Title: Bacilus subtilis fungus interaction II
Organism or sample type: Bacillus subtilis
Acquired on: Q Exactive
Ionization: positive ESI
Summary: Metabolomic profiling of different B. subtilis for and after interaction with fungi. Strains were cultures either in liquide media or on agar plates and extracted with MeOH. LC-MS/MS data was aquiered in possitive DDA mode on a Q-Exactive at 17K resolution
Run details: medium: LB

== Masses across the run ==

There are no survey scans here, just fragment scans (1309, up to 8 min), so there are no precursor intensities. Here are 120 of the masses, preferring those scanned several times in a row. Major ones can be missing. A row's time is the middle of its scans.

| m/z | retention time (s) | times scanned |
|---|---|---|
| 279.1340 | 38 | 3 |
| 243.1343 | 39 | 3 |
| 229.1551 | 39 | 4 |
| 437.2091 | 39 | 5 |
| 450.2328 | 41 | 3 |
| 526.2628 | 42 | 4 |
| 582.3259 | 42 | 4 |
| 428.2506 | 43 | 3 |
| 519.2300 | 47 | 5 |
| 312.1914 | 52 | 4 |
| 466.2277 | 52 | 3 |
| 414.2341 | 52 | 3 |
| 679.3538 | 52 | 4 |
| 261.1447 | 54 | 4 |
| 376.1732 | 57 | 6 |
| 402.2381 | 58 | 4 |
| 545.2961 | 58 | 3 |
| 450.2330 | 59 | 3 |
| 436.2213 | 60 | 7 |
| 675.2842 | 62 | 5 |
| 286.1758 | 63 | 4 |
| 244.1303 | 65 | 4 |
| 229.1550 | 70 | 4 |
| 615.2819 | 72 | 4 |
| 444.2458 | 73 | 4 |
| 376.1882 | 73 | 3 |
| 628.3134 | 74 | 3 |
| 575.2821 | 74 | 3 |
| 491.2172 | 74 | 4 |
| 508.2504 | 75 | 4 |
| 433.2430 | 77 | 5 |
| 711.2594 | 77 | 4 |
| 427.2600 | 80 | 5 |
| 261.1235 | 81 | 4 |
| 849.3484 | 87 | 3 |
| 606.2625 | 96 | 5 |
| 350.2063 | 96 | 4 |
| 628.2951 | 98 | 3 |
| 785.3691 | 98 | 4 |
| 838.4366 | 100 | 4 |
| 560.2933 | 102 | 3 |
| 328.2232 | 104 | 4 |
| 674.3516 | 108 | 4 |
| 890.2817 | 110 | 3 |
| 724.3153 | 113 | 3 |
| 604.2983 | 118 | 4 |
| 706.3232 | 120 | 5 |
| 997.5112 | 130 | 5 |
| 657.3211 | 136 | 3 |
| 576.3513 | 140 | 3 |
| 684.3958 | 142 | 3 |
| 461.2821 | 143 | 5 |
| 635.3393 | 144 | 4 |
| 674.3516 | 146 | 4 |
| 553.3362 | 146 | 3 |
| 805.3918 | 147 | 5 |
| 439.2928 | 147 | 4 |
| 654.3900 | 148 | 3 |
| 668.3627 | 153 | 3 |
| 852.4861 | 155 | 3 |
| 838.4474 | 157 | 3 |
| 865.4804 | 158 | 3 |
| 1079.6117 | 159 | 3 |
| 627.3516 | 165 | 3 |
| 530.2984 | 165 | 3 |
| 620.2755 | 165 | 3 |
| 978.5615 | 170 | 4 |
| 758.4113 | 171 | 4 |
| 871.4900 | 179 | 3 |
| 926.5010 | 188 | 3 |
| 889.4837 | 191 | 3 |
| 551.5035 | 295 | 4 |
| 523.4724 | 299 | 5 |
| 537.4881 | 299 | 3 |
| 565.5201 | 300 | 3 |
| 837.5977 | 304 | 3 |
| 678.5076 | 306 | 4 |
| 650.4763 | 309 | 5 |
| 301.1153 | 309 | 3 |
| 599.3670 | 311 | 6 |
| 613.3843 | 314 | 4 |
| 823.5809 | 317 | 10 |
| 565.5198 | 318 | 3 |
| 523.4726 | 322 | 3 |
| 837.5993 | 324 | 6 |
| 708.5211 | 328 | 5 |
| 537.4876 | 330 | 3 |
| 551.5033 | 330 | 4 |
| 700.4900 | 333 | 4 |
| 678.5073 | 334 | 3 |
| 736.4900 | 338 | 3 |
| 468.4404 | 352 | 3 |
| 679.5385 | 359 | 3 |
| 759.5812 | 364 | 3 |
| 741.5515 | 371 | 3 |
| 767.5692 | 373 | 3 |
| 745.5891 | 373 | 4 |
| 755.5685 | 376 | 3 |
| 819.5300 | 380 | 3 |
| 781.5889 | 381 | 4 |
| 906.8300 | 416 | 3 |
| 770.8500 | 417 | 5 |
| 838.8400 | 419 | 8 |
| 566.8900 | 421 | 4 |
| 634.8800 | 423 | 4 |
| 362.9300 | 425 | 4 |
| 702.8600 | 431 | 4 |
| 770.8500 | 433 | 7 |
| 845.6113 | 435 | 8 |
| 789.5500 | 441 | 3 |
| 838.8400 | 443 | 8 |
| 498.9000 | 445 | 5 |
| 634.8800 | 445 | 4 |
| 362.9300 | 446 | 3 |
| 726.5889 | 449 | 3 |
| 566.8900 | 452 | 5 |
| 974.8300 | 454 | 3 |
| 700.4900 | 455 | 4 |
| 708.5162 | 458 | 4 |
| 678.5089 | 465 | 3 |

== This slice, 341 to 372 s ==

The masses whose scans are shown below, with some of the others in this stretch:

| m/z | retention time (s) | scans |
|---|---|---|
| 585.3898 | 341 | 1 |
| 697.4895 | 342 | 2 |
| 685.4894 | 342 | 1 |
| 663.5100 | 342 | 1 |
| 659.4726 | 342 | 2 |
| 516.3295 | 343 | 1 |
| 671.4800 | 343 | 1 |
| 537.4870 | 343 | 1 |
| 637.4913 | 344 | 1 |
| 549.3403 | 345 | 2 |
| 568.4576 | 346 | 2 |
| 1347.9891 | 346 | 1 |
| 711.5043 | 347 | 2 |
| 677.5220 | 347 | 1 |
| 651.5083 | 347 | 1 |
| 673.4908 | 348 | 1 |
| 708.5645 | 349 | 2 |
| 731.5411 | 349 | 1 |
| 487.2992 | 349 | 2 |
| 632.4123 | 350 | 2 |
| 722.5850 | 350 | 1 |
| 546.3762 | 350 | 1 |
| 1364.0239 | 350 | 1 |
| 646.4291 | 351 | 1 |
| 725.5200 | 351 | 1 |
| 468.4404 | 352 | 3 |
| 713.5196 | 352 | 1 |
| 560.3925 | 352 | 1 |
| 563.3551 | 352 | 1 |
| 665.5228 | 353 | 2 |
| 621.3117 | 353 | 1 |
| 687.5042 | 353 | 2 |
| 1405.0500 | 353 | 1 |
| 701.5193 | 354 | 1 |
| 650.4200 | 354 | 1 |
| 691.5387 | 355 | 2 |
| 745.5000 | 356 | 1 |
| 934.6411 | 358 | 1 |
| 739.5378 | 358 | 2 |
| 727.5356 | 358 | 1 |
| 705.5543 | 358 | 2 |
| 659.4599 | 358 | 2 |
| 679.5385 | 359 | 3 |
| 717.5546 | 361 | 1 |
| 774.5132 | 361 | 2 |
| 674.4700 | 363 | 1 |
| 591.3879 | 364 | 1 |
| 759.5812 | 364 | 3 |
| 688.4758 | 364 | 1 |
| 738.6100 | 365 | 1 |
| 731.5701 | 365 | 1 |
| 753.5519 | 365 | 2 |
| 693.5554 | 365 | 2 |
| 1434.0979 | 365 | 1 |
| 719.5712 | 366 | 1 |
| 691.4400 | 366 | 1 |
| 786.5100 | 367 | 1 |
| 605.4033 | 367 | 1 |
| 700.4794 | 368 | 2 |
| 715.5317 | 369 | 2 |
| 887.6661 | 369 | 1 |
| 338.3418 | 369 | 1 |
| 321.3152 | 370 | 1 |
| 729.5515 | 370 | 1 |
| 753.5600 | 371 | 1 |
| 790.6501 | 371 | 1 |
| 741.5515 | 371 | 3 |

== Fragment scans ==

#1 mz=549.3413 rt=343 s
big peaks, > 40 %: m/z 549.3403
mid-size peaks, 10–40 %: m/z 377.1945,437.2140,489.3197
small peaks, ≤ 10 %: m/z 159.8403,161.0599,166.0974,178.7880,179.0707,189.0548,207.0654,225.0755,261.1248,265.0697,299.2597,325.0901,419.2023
Precursor loses C2H4O2 to 489.3197. Tentative formulas, best first: C29H50NaO8+ 0.13. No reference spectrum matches.

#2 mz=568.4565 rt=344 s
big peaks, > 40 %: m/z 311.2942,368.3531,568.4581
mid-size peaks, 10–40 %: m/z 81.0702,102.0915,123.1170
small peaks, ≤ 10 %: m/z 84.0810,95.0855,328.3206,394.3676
C33H62NO6+; most likely C33H61NO6 as [M+H]+. No structure assigned. Likely class: Fatty Acyls.
Annotated peaks: 81.0702 C6H9+; 84.0810 C5H10N+; 102.0915 C5H12NO+; 123.1170 C9H15+; 311.2942 C20H39O2+; 368.3531 C23H46NO2+; 568.4581 C33H62NO6+ precursor
Structure candidates for C33H61NO6 [M+H]+, most likely first: CCCCCCCCCCCCCCCCCC(=O)OCCN1C(C)(C)CC(OC(=O)CCC(=O)O)CC1(C)C (in silico) 0.22; none of these 0.78

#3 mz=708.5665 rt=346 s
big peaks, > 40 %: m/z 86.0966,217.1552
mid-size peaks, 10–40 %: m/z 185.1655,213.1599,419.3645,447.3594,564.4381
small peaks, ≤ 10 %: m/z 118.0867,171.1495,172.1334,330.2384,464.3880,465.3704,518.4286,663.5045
Small ions: 171.1495 C9H19N2O+, 86.0966 C5H12N+. Possible markers: 86.0966 (leucine or isoleucine immonium). Formula: undetermined. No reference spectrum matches.

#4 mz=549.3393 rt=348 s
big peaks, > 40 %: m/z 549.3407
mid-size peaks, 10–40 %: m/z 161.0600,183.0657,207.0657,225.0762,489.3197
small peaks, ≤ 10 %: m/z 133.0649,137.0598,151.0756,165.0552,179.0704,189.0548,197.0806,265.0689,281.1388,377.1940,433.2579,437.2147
Precursor loses C2H4O2 to 489.3197. Tentative formulas, best first: C27H53N2O5S2+ 0.10. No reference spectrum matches.

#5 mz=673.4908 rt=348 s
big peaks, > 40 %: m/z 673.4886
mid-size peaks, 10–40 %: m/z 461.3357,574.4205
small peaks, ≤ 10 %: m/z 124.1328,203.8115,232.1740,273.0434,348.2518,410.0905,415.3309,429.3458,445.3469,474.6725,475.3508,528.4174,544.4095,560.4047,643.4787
C36H66N4NaO6+; most likely C36H66N4O6 as [M+Na]+. No structure assigned. This ion alone may not settle the call.
Annotated peaks: 348.2518 C19H35NNaO3+; 643.4787 C35H64N4NaO5+; 673.4886 C36H66N4NaO6+ precursor

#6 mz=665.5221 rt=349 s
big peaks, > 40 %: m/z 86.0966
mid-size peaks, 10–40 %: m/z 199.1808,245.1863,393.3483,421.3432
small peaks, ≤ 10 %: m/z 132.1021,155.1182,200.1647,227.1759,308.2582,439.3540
C37H69N4O6+; most likely C37H68N4O6 as [M+H]+. No structure assigned.
Annotated peaks: 86.0966 C5H12N+; 132.1021 C6H14NO2+; 199.1808 C11H23N2O+; 227.1759 C12H23N2O2+; 245.1863 C12H25N2O3+; 393.3483 C24H45N2O2+; 421.3432 C25H45N2O3+

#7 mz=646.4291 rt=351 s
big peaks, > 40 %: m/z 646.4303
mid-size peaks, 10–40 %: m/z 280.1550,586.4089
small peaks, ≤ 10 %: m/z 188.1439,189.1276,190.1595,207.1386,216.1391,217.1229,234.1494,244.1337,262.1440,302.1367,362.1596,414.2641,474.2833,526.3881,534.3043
C35H61NNaO8+; most likely C35H61NO8 as [M+Na]+. No structure assigned.
Annotated peaks: 188.1439 C13H18N+; 189.1276 C13H17O+; 190.1595 C13H20N+; 207.1386 C13H19O2+; 216.1391 C14H18NO+; 217.1229 C14H17O2+; 234.1494 C14H20NO2+; 244.1337 C15H18NO2+; 262.1440 C15H20NO3+; 280.1550 C15H22NO4+; 302.1367 C15H21NNaO4+; 362.1596 C17H25NNaO6+; 414.2641 C23H37NNaO4+; 474.2833 C25H41NNaO6+; 534.3043 C27H45NNaO8+; 586.4089 C33H57NNaO6+; 646.4303 C35H61NNaO8+ precursor

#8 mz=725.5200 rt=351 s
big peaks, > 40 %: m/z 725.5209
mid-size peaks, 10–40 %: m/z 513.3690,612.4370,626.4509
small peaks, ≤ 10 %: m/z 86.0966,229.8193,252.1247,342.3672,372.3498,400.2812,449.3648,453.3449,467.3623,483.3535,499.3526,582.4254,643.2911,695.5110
Precursor loses CH2O to 695.5110. Small ions: 86.0966 C5H12N+. Possible markers: 86.0966 (leucine or isoleucine immonium). Formula: undetermined. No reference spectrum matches.

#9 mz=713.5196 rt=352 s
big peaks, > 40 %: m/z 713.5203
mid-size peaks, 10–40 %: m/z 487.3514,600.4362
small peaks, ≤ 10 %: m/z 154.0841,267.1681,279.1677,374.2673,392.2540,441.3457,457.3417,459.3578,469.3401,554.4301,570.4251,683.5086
Best ion formula, uncertain: C39H70N4NaO6+. This ion alone may not settle the call.
Annotated peaks: 154.0841 C6H13NNaO2+; 683.5086 C38H68N4NaO5+; 713.5203 C39H70N4NaO6+ precursor

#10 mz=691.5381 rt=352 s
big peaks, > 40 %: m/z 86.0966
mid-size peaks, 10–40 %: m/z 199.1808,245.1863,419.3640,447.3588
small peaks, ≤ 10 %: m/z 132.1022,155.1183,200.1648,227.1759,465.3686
Best ion formula, uncertain: C39H71N4O6+.
Annotated peaks: 86.0966 C5H12N+; 132.1022 C6H14NO2+; 199.1808 C11H23N2O+; 227.1759 C12H23N2O2+; 245.1863 C12H25N2O3+; 419.3640 C26H47N2O2+; 447.3588 C27H47N2O3+

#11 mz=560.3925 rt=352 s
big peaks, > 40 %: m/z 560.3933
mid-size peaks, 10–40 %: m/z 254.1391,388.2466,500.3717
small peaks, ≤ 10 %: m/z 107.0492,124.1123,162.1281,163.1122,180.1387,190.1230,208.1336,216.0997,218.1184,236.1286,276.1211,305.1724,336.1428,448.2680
Best ion formula, uncertain: C31H55NNaO6+.
Annotated peaks: 107.0492 C7H7O+; 124.1123 C8H14N+; 162.1281 C11H16N+; 163.1122 C11H15O+; 180.1387 C11H18NO+; 190.1230 C12H16NO+; 208.1336 C12H18NO2+; 216.0997 C11H15NNaO2+; 218.1184 C13H16NO2+; 236.1286 C13H18NO3+; 254.1391 C13H20NO4+; 276.1211 C13H19NNaO4+; 305.1724 C16H26NaO4+; 336.1428 C15H23NNaO6+; 388.2466 C21H35NNaO4+; 448.2680 C23H39NNaO6+; 500.3717 C29H51NNaO4+; 560.3933 C31H55NNaO6+ precursor

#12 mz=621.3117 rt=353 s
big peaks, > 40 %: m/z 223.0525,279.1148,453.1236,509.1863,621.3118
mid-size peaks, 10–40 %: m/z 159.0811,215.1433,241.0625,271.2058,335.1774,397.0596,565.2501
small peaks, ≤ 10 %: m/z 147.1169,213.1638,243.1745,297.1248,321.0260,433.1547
C33H51O7P2+; most likely C33H50O7P2 as [M+H]+. No structure assigned.
Annotated peaks: 147.1169 C11H15+; 159.0811 C11H11O+; 213.1638 C16H21+; 215.1433 C15H19O+; 223.0525 C11H12O3P+; 241.0625 C11H14O4P+; 243.1745 C17H23O+; 271.2058 C19H27O+; 279.1148 C15H20O3P+; 297.1248 C15H22O4P+; 335.1774 C19H28O3P+; 397.0596 C17H19O7P2+; 433.1547 C19H31O7P2+; 453.1236 C21H27O7P2+; 509.1863 C25H35O7P2+; 565.2501 C29H43O7P2+; 621.3118 C33H51O7P2+ precursor

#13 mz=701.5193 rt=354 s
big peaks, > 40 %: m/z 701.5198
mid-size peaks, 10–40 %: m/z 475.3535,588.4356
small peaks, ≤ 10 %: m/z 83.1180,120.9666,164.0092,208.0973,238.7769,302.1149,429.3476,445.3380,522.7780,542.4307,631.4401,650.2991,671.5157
Best ion formula, uncertain: C38H70N4NaO6+. A better scan would help confirm this.
Annotated peaks: 208.0973 C11H14NO3+; 631.4401 C33H60N4NaO6+; 701.5198 C38H70N4NaO6+ precursor

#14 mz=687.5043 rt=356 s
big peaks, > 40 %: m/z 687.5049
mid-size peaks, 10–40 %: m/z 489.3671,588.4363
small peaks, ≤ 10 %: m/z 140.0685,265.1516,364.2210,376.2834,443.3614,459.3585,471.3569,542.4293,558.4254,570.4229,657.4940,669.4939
Comes out with scan 6, and together they fit one molecule, C37H68N4O6, as [M+H]+ there and [M+Na]+ here. So this ion is probably C37H68N4NaO6+.
Annotated peaks: 140.0685 C5H11NNaO2+; 364.2210 C17H31N3NaO4+; 376.2834 C21H39NNaO3+; 542.4293 C31H57N3NaO3+; 657.4940 C36H66N4NaO5+; 687.5049 C37H68N4NaO6+ precursor

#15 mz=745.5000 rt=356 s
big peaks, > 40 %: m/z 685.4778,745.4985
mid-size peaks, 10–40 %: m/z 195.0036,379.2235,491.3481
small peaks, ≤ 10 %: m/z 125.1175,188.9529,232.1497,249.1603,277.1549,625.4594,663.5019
Best ion formula, uncertain: C38H75NaO10P+.
Annotated peaks: 195.0036 C3H9NaO6P+; 277.1549 C11H27NaO4P+; 491.3481 C24H53NaO6P+; 685.4778 C36H71NaO8P+; 745.4985 C38H75NaO10P+ precursor

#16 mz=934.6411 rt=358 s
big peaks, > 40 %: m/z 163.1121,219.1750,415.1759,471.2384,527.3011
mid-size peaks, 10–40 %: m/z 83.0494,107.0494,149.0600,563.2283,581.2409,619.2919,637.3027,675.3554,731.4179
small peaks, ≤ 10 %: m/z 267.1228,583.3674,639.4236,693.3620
[M+NH4]+ of C56H84O10, probably CC(C)(C)c1cc(CCC(=O)OCC(CO)(COC(=O)CCc2cc(C(C)(C)C)c(O)c(C(C)(C)C)c2)COC(=O)CCc2cc(C(C)(C)C)c(O)c(C(C)(C)C)c2)cc(C(C)(C)C)c1O.
Annotated peaks: 83.0494 C5H7O+; 107.0494 C7H7O+ hydroxybenzyl; 149.0600 C9H9O2+; 163.1121 C11H15O+; 219.1750 C15H23O+ (piece *Cc1cc(C(C)(C)C)c(O)c(C(C)(C)C)c1); 267.1228 C14H19O5+; 415.1759 C23H27O7+; 471.2384 C27H35O7+; 527.3011 C31H43O7+; 581.2409 C32H37O10+; 637.3027 C36H45O10+; 693.3620 C40H53O10+
Structure candidates for C56H84O10 [M+NH4]+, most likely first: CC(C)(C)c1cc(CCC(=O)OCC(CO)(COC(=O)CCc2cc(C(C)(C)C)c(O)c(C(C)(C)C)c2)COC(=O)CCc2cc(C(C)(C)C)c(O)c(C(C)(C)C)c2)cc(C(C)(C)C)c1O 0.75; none of these 0.25

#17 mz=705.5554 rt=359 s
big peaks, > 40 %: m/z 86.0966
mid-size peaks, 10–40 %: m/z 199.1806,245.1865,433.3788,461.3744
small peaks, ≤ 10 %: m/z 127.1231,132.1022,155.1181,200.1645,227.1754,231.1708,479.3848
Small ions: 86.0966 C5H12N+. Possible markers: 86.0966 (leucine or isoleucine immonium). Tentative formulas, best first: C38H78N2O7P+ 0.46. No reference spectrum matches.

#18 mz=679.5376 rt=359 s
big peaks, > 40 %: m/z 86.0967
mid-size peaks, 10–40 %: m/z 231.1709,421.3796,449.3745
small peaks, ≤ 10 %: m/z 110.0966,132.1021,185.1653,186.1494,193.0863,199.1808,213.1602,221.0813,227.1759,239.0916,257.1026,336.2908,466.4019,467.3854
Best ion formula, uncertain: C38H71N4O6+.
Annotated peaks: 86.0967 C5H12N+; 185.1653 C10H21N2O+; 199.1808 C11H23N2O+; 213.1602 C11H21N2O2+; 227.1759 C12H23N2O2+; 231.1709 C11H23N2O3+; 239.0916 C12H15O5+; 421.3796 C26H49N2O2+; 449.3745 C27H49N2O3+

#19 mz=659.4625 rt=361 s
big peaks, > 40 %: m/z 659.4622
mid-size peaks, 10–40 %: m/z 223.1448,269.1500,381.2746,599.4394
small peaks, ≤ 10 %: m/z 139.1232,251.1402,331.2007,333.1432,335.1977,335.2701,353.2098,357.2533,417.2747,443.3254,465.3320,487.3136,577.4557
C36H64N2NaO7+; most likely C36H64N2O7 as [M+Na]+. No structure assigned.
Annotated peaks: 139.1232 C8H15N2+; 223.1448 C12H19N2O2+; 269.1500 C13H21N2O4+; 331.2007 C17H28N2NaO3+; 333.1432 C15H22N2NaO5+; 353.2098 C21H30NaO3+; 443.3254 C25H44N2NaO3+; 487.3136 C26H44N2NaO5+; 577.4557 C32H62N2NaO5+; 599.4394 C34H60N2NaO5+; 659.4622 C36H64N2NaO7+ precursor

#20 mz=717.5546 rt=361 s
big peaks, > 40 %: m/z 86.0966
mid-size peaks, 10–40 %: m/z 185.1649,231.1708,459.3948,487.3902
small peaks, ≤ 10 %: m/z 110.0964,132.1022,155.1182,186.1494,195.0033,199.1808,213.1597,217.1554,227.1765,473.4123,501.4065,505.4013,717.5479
Tentative formulas, best first: C39H78N2O7P+ 0.66. Top candidate: [M+H]+ of C39H77N2O7P. Assuming C39H78N2O7P+: assigned ions: 501.4065 C29H58O4P+, 487.3902 C28H56O4P+, 473.4123 C28H58O3P+, 231.1708 C11H23N2O3+, 217.1554 C10H21N2O3+, 213.1597 C11H21N2O2+, 185.1649 C10H21N2O+, 86.0966 C5H12N+. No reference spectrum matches.

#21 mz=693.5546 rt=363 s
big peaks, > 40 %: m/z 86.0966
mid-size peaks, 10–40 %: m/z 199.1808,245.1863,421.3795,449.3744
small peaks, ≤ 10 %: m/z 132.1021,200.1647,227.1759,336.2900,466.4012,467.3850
C39H73N4O6+; most likely C39H72N4O6 as [M+H]+. No structure assigned. Likely class: Peptidomimetics.
Annotated peaks: 86.0966 C5H12N+; 199.1808 C11H23N2O+; 227.1759 C12H23N2O2+; 245.1863 C12H25N2O3+; 421.3795 C26H49N2O2+; 449.3744 C27H49N2O3+

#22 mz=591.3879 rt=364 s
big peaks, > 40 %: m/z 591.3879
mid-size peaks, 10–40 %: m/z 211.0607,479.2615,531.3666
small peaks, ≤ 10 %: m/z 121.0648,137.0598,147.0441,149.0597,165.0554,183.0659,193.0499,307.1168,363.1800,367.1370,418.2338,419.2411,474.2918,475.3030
C32H56NaO8+; most likely C32H56O8 as [M+Na]+. No structure assigned. Likely class: Carboxylic acids and derivatives.
Annotated peaks: 121.0648 C8H9O+; 137.0598 C8H9O2+; 147.0441 C9H7O2+; 149.0597 C9H9O2+; 165.0554 C9H9O3+; 183.0659 C9H11O4+; 193.0499 C10H9O4+; 211.0607 C10H11O5+; 367.1370 C16H24NaO8+; 418.2338 C22H35NaO6+•; 419.2411 C22H36NaO6+; 475.3030 C26H44NaO6+; 479.2615 C24H40NaO8+; 531.3666 C30H52NaO6+; 591.3879 C32H56NaO8+ precursor

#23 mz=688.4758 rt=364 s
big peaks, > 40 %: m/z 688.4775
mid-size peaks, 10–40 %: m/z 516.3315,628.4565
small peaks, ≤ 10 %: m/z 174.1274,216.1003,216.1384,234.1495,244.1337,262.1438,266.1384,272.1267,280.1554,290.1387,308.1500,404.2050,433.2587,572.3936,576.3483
Precursor loses C2H4O2 to 628.4565. Small ions: 174.1274 C12H16N+. Formula: undetermined. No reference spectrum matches.

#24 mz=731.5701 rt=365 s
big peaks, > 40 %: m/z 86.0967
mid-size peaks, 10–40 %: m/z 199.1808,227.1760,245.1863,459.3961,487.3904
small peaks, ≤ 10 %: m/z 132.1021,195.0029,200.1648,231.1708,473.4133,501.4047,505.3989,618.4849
Tentative formulas, best first: C40H80N2O7P+ 0.66. Top candidate: [M+H]+ of C40H79N2O7P. Assuming C40H80N2O7P+: fragment formulas: 487.3904 C28H56O4P+, 459.3961 C27H56O3P+, 245.1863 C12H25N2O3+, 231.1708 C11H23N2O3+, 227.1760 C12H23N2O2+, 199.1808 C11H23N2O+, 132.1021 C6H14NO2+, 86.0967 C5H12N+. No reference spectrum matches.

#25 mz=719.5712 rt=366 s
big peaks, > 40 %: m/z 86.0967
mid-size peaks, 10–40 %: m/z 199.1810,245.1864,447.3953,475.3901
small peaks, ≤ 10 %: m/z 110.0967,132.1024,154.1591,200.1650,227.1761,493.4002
Tentative formulas, best first: C39H80N2O7P+ 0.84. Top candidate: [M+H]+ of C39H79N2O7P. Assuming C39H80N2O7P+: assigned product ions: 475.3901 C27H56O4P+, 447.3953 C26H56O3P+, 245.1864 C12H25N2O3+, 227.1761 C12H23N2O2+, 199.1810 C11H23N2O+, 86.0967 C5H12N+. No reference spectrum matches.

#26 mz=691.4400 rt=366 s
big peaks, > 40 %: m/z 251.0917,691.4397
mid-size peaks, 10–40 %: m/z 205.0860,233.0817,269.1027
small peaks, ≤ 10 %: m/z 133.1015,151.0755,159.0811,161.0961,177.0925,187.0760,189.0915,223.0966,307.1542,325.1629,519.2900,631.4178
Tentative formulas, best first: C37H64NaO10+ 0.18. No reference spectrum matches.

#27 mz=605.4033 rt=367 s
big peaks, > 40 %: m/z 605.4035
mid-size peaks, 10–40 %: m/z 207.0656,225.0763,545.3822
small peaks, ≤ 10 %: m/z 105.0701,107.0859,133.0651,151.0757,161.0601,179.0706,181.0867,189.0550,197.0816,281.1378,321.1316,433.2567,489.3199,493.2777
Best ion formula, uncertain: C33H58NaO8+.
Annotated peaks: 133.0651 C9H9O+; 151.0757 C9H11O2+; 161.0601 C10H9O2+; 179.0706 C10H11O3+; 189.0550 C11H9O3+; 197.0816 C10H13O4+; 207.0656 C11H11O4+; 225.0763 C11H13O5+; 321.1316 C15H22NaO6+; 433.2567 C23H38NaO6+; 493.2777 C25H42NaO8+; 545.3822 C31H54NaO6+; 605.4035 C33H58NaO8+ precursor

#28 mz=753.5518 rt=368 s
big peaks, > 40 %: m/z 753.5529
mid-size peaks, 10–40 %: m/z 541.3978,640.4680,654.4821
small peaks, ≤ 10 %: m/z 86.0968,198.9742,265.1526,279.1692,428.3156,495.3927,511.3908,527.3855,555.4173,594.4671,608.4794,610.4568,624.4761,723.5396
Precursor loses CH2O to 723.5396. Small ions: 86.0968 C5H12N+. Formula: undetermined. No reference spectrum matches.

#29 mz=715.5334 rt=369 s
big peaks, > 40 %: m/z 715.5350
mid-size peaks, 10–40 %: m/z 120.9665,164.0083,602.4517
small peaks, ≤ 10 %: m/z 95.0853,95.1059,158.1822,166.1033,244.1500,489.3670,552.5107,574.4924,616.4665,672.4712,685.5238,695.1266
Precursor loses CH2O to 685.5238. Small ions: 95.0853 C7H11+. Formula: undetermined. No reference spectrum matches.

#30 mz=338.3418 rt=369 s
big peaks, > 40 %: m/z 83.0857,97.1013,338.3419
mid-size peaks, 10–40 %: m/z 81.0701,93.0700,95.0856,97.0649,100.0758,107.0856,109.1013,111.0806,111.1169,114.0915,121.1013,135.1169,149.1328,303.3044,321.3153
C22H44NO+; most likely C22H43NO as [M+H]+. No structure assigned. Likely class: Fatty Acyls.
Annotated peaks: 81.0701 C6H9+; 83.0857 C6H11+; 93.0700 C7H9+; 95.0856 C7H11+; 97.0649 C6H9O+; 97.1013 C7H13+; 100.0758 C5H10NO+; 107.0856 C8H11+; 109.1013 C8H13+; 111.0806 C7H11O+; 111.1169 C8H15+; 114.0915 C6H12NO+; 121.1013 C9H13+; 135.1169 C10H15+; 149.1328 C11H17+; 303.3044 C22H39+; 321.3153 C22H41O+; 338.3419 C22H44NO+ precursor

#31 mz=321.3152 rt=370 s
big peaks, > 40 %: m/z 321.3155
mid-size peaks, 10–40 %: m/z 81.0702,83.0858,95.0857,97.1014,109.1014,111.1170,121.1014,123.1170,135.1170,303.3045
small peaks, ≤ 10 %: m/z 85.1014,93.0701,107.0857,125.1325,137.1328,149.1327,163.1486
Appears at about the same time as scan 30, and the two masses fit one molecule, C22H43NO, as [M+H]+ there and [M+H-NH3]+ here. So this ion is probably C22H41O+.
Annotated peaks: 81.0702 C6H9+; 83.0858 C6H11+; 85.1014 C6H13+; 93.0701 C7H9+; 95.0857 C7H11+; 97.1014 C7H13+; 107.0857 C8H11+; 109.1014 C8H13+; 111.1170 C8H15+; 121.1014 C9H13+; 123.1170 C9H15+; 125.1325 C9H17+; 135.1170 C10H15+; 137.1328 C10H17+; 149.1327 C11H17+; 163.1486 C12H19+; 303.3045 C22H39+; 321.3155 C22H41O+ precursor

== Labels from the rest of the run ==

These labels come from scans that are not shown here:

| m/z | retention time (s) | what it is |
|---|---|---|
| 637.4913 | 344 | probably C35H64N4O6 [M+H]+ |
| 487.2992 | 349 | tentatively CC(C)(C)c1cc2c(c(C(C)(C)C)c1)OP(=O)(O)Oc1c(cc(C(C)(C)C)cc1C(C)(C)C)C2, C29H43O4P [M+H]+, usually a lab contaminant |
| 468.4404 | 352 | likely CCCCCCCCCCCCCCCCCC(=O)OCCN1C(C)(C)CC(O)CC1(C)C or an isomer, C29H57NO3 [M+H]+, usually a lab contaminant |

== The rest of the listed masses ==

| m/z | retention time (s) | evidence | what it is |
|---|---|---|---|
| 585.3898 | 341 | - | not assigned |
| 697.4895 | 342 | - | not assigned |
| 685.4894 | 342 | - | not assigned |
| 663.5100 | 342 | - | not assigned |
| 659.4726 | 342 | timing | probably [M+Na]+ of the molecule that gives 637.4913 (C35H64N4O6) |
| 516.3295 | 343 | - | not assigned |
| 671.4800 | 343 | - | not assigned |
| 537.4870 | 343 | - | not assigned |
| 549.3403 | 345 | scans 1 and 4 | not assigned |
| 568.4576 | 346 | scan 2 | probably C33H61NO6 [M+H]+ |
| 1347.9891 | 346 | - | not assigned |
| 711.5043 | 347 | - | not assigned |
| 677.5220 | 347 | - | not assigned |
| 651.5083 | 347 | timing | probably [M+H]+ of the molecule that gives 673.4908 (C36H66N4O6) |
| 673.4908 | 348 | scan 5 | probably C36H66N4O6 [M+Na]+ |
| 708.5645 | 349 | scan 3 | not assigned |
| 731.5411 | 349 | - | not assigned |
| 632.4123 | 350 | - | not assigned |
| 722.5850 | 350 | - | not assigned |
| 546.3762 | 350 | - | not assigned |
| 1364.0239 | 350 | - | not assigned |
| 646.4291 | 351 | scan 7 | probably C35H61NO8 [M+Na]+ |
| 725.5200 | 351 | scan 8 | not assigned |
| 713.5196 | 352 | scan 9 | tentatively C39H70N4NaO6+ |
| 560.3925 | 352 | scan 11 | tentatively C31H55NNaO6+ |
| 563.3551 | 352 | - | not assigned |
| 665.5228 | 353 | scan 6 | probably C37H68N4O6 [M+H]+ |
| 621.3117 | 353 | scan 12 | probably C33H50O7P2 [M+H]+ |
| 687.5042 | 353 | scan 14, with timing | probably [M+Na]+ of the molecule that gives 665.5228 (C37H68N4O6) |
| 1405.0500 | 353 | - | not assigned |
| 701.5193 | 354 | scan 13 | tentatively C38H70N4NaO6+ |
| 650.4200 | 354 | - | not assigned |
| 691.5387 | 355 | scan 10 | tentatively C39H71N4O6+ |
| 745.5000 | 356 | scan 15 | tentatively C38H75NaO10P+ |
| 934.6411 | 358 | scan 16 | likely CC(C)(C)c1cc(CCC(=O)OCC(CO)(COC(=O)CCc2cc(C(C)(C)C)c(O)c(C(C)(C)C)c2)COC(=O)CCc2cc(C(C)(C)C)c(O)c(C(C)(C)C)c2)cc(C(C)(C)C)c1O, C56H84O10 [M+NH4]+, usually a lab contaminant |
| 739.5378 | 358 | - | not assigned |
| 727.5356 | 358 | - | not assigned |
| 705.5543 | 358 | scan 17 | not assigned |
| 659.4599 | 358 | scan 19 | probably C36H64N2O7 [M+Na]+ |
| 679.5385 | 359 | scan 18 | tentatively C38H71N4O6+ |
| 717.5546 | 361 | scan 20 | not assigned |
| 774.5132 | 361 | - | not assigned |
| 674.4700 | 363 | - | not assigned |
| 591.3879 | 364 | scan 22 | probably C32H56O8 [M+Na]+ |
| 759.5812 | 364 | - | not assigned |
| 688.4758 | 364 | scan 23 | not assigned |
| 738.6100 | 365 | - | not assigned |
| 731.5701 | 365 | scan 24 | not assigned |
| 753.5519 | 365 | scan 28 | not assigned |
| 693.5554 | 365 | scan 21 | probably C39H72N4O6 [M+H]+ |
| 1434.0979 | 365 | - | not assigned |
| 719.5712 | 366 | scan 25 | not assigned |
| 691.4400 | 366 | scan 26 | not assigned |
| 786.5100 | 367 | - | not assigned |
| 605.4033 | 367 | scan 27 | tentatively C33H58NaO8+ |
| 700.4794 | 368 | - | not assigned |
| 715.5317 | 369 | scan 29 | not assigned |
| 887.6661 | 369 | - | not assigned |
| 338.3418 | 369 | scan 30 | probably C22H43NO [M+H]+ |
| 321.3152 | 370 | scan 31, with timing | probably [M+H-NH3]+ of the molecule that gives 338.3418 (C22H43NO) |
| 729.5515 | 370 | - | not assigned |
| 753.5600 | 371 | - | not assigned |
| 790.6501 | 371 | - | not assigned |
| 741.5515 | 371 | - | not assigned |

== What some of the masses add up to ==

- At 344 s, 2 masses probably come from one molecule, C35H64N4O6: 637.4913 [M+H]+ and 659.4726 [M+Na]+.
- At 348 s, 2 masses probably come from one molecule, C36H66N4O6: 673.4908 [M+Na]+ and 651.5083 [M+H]+.
- At 353 s, 2 masses probably come from one molecule, C37H68N4O6: 665.5228 [M+H]+ and 687.5042 [M+Na]+.
- At 369 s, 2 masses probably come from one molecule, C22H43NO: 338.3418 [M+H]+ and 321.3152 [M+H-NH3]+.